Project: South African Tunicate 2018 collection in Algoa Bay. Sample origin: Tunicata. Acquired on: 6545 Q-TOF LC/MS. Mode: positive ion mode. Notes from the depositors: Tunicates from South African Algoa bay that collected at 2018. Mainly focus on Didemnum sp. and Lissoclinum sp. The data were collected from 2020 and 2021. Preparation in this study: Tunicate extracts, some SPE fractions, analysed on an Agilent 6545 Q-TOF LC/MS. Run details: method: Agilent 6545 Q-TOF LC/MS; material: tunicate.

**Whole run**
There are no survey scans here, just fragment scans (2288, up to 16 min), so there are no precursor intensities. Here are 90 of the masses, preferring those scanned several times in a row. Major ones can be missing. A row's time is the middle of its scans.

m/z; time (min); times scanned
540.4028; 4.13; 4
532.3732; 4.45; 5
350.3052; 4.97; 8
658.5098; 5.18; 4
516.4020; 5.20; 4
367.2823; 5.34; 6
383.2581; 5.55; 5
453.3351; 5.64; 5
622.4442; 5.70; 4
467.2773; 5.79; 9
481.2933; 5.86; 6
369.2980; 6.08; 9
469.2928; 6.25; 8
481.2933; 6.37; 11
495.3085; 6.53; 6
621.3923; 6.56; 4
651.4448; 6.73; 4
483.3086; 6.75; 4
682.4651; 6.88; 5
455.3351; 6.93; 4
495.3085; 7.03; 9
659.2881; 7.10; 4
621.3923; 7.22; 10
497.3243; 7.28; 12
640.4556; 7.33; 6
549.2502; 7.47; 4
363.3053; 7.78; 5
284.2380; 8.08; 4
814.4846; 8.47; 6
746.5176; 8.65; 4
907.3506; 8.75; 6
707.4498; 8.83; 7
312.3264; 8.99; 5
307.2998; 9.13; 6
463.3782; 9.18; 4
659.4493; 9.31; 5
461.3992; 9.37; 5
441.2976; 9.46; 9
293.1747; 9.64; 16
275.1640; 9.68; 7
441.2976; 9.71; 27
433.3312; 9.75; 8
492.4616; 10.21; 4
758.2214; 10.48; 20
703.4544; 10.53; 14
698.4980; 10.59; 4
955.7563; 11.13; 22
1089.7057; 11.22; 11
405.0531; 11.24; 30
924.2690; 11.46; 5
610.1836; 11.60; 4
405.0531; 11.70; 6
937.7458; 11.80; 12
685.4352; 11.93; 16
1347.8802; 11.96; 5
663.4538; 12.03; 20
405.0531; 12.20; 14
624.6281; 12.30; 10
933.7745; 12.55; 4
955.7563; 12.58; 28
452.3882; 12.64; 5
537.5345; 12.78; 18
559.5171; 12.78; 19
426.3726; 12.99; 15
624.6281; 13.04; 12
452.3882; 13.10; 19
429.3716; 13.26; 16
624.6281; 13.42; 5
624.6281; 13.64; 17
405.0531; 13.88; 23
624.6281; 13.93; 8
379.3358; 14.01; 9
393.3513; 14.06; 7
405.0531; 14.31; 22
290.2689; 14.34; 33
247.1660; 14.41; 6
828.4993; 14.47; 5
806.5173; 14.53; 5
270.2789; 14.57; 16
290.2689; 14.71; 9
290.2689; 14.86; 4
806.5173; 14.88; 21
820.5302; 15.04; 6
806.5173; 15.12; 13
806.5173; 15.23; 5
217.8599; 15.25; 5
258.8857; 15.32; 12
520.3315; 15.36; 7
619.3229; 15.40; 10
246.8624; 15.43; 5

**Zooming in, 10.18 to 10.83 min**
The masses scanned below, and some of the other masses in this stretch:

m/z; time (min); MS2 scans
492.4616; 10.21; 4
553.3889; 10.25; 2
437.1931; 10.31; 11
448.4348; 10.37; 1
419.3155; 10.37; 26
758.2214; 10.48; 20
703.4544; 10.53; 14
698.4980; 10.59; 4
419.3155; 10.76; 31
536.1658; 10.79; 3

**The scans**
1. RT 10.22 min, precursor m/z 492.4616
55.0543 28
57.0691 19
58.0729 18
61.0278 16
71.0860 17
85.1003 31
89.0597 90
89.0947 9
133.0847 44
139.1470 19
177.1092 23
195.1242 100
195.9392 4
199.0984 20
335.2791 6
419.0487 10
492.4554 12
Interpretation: Ion formula probably C28H62NO5+.

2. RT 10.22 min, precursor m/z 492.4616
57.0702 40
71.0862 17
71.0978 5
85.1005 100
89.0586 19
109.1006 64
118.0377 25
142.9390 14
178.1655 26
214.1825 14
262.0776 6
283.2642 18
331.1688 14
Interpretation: [M+NH4]+ of C28H58O5; a weak lead is 2-[2-[2-(2-icosoxyethoxy)ethoxy]ethoxy]ethanol, CCCCCCCCCCCCCCCCCCCCOCCOCCOCCOCCO or something close to it. This scan alone may not settle the call.
Chance of each structure for C28H58O5 [M+NH4]+: 2-[2-[2-(2-icosoxyethoxy)ethoxy]ethoxy]ethanol, CCCCCCCCCCCCCCCCCCCCOCCOCCOCCOCCO, p=0.32; 1-[2-[2-[2-(2-butoxyethoxy)ethoxy]ethoxy]ethoxy]hexadecane, CCCCCCCCCCCCCCCCOCCOCCOCCOCCOCCCC, p=0.07; 1-[2-[2-[2-(2-decoxyethoxy)ethoxy]ethoxy]ethoxy]decane, CCCCCCCCCCOCCOCCOCCOCCOCCCCCCCCCC, p=0.04; something else, p=0.57
Peaks: 57.0702 C4H9+; 71.0862 C5H11+; 85.1005 C6H13+; 109.1006 C8H13+

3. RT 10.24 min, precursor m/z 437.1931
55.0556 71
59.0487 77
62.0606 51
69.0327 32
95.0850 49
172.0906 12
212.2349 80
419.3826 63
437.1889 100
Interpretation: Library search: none. Formula: undetermined. Fragments with one fitting formula: 95.0850 C7H11+, 62.0606 C2H8NO+, 59.0487 C3H7O+.

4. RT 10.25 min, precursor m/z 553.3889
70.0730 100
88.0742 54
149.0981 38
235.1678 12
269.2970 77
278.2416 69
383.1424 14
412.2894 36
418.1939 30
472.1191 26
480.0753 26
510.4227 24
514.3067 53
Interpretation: Ion formula probably C30H58NaO5S+. This scan alone may not settle the call. Some main peaks are unassigned, so the spectrum may be mixed.

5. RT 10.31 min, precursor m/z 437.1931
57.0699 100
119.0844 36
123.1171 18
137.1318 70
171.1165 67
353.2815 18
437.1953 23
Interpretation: Ion formula probably C24H30NaO6+. This scan alone may not settle the call.
Chance of each structure for C24H30O6 [M+Na]+: CC(=O)OCC1(C)CCCC2(C)C3COC(=O)C3CC(OC(=O)c3ccccc3)C12, p=0.09; CC(=O)OC1C(=O)CC(C)C23CC(CC(OC(=O)c4ccccc4)C12C)C(C)(C)O3, p=0.09; CC(=O)OC1CCC(C)C23OC(C)(C)C(CC(OC(=O)c4ccccc4)C12C)C3=O (in silico), p=0.04; something else, p=0.78
Peaks: 57.0699 C4H9+; 123.1171 C9H15+; 137.1318 C10H17+; 171.1165 C13H15+; 437.1953 precursor

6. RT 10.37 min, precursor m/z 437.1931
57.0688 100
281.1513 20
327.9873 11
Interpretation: Ion formula probably C24H30NaO6+. This scan alone may not settle the call.

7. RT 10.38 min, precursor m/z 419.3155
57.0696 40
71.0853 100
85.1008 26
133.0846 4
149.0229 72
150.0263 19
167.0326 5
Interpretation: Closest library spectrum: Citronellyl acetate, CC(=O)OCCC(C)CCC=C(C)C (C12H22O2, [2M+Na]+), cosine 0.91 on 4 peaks; too weak to name it. Ranked ion formulas (unconfirmed): C26H43O4+ 0.81. Top candidate: [M+H]+ of C26H42O4. If C26H43O4+: fragment formulas: 149.0229 C8H5O3+, 85.1008 C6H13+, 71.0853 C5H11+, 57.0696 C4H9+.

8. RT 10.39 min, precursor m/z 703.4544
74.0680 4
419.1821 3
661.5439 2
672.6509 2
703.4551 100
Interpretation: Ion formula probably C42H64NaO7+. This scan alone may not settle the call.

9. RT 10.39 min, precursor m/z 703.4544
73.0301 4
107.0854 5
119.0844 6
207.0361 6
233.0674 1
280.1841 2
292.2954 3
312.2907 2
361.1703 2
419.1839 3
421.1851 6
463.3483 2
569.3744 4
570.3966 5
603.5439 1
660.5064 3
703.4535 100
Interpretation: Ion formula probably C42H64NaO7+. This scan alone may not settle the call.

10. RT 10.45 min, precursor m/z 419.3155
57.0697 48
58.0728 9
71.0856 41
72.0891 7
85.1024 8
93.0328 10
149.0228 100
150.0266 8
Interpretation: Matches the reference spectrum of Diisononyl phthalate. Formula C26H42O4, ion [M+H]+, structure CC(C)CCCCCCOC(=O)c1ccccc1C(=O)OCCCCCCC(C)C. A positional isomer or stereoisomer could give the same spectrum.
Peaks: 57.0697 C4H9+; 71.0856 C5H11+; 93.0328 C6H5O+; 149.0228 C8H5O3+

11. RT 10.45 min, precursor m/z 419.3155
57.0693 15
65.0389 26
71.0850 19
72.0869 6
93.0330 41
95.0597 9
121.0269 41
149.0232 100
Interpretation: [M+H]+ of Diisononyl phthalate (C26H42O4); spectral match. CC(C)CCCCCCOC(=O)c1ccccc1C(=O)OCCCCCCC(C)C No standard was run, so an isomer is possible.
Peaks: 57.0693 C4H9+; 65.0389 C5H5+; 71.0850 C5H11+; 93.0330 C6H5O+; 149.0232 C8H5O3+

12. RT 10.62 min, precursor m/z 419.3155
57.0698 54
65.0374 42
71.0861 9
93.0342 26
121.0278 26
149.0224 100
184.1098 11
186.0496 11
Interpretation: [M+H]+ of Diisononyl phthalate (C26H42O4); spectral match. O=C(OCCCCCCC(C)C)c1ccccc1C(=O)OCCCCCCC(C)C Regioisomers cannot be ruled out by MS2.
Peaks: 57.0698 C4H9+; 71.0861 C5H11+; 93.0342 C6H5O+; 121.0278 C7H5O2+; 149.0224 C8H5O3+

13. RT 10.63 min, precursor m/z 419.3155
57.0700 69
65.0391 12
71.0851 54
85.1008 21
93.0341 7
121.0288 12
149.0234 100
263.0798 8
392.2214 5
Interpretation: [M+H]+, C26H42O4, CC(C)CCCCCCOC(=O)c1ccccc1C(=O)OCCCCCCC(C)C, Diisononyl phthalate [level 2] A positional isomer or stereoisomer could give the same spectrum.
Peaks: 57.0700 C4H9+; 65.0391 C5H5+; 71.0851 C5H11+; 85.1008 C6H13+; 93.0341 C6H5O+; 121.0288 C7H5O2+; 149.0234 C8H5O3+

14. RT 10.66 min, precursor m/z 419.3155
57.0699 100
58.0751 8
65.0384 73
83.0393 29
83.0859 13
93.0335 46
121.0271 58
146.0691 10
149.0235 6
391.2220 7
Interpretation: Likely formula C26H42O4 ([M+H]+, ion C26H43O4+).
Peaks: 57.0699 C4H9+; 65.0384 C5H5+; 83.0859 C6H11+; 93.0335 C6H5O+; 149.0235 C8H5O3+

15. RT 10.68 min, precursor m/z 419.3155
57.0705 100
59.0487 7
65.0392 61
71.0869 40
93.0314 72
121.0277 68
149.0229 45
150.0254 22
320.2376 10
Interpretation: C26H42O4, seen as [M+H]+. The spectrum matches Diisononyl phthalate, CC(C)CCCCCCOC(=O)c1ccccc1C(=O)OCCCCCCC(C)C (MSI level 2). Isomers are not excluded.
Peaks: 57.0705 C4H9+; 65.0392 C5H5+; 121.0277 C7H5O2+; 149.0229 C8H5O3+

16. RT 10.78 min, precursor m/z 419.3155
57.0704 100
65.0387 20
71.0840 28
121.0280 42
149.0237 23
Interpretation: Putatively Diisononyl phthalate (C26H42O4, [M+H]+): C(C)(C)CCCCCCOC(=O)c1ccccc1C(=O)OCCCCCCC(C)C Isomers are not excluded.
Peaks: 57.0704 C4H9+; 65.0387 C5H5+; 121.0280 C7H5O2+; 149.0237 C8H5O3+

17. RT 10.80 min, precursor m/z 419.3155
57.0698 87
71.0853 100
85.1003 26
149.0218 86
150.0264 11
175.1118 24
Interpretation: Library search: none. Formula: undetermined. Fragments with one fitting formula: 85.1003 C6H13+, 71.0853 C5H11+, 57.0698 C4H9+.

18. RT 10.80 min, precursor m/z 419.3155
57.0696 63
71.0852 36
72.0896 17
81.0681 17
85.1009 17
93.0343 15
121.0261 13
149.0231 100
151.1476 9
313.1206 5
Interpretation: [M+H]+ of Diisononyl phthalate (C26H42O4); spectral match. CC(C)CCCCCCOC(=O)c1ccccc1C(=O)OCCCCCCC(C)C Regioisomers cannot be ruled out by MS2.
Peaks: 57.0696 C4H9+; 71.0852 C5H11+; 85.1009 C6H13+; 93.0343 C6H5O+; 149.0231 C8H5O3+

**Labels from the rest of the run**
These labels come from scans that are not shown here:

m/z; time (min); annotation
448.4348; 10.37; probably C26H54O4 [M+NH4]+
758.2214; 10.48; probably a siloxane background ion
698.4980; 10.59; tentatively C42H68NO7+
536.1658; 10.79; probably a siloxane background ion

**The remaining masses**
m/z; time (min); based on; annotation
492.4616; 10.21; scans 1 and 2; tentatively 2-[2-[2-(2-icosoxyethoxy)ethoxy]ethoxy]ethanol or an isomer, C28H58O5 [M+NH4]+, usually a lab contaminant
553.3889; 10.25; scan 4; tentatively C30H58NaO5S+ (the spectrum may be mixed)
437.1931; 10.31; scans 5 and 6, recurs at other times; tentatively C24H30NaO6+ (perhaps background, or a peak's tail)
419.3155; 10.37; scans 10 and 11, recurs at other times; putatively Diisononyl phthalate or an isomer, C26H42O4 [M+H]+, usually a lab contaminant (perhaps background, or a peak's tail)
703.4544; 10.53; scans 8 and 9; tentatively C42H64NaO7+
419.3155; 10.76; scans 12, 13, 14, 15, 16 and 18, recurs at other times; putatively Diisononyl phthalate or an isomer, C26H42O4 [M+H]+, usually a lab contaminant (perhaps background, or a peak's tail)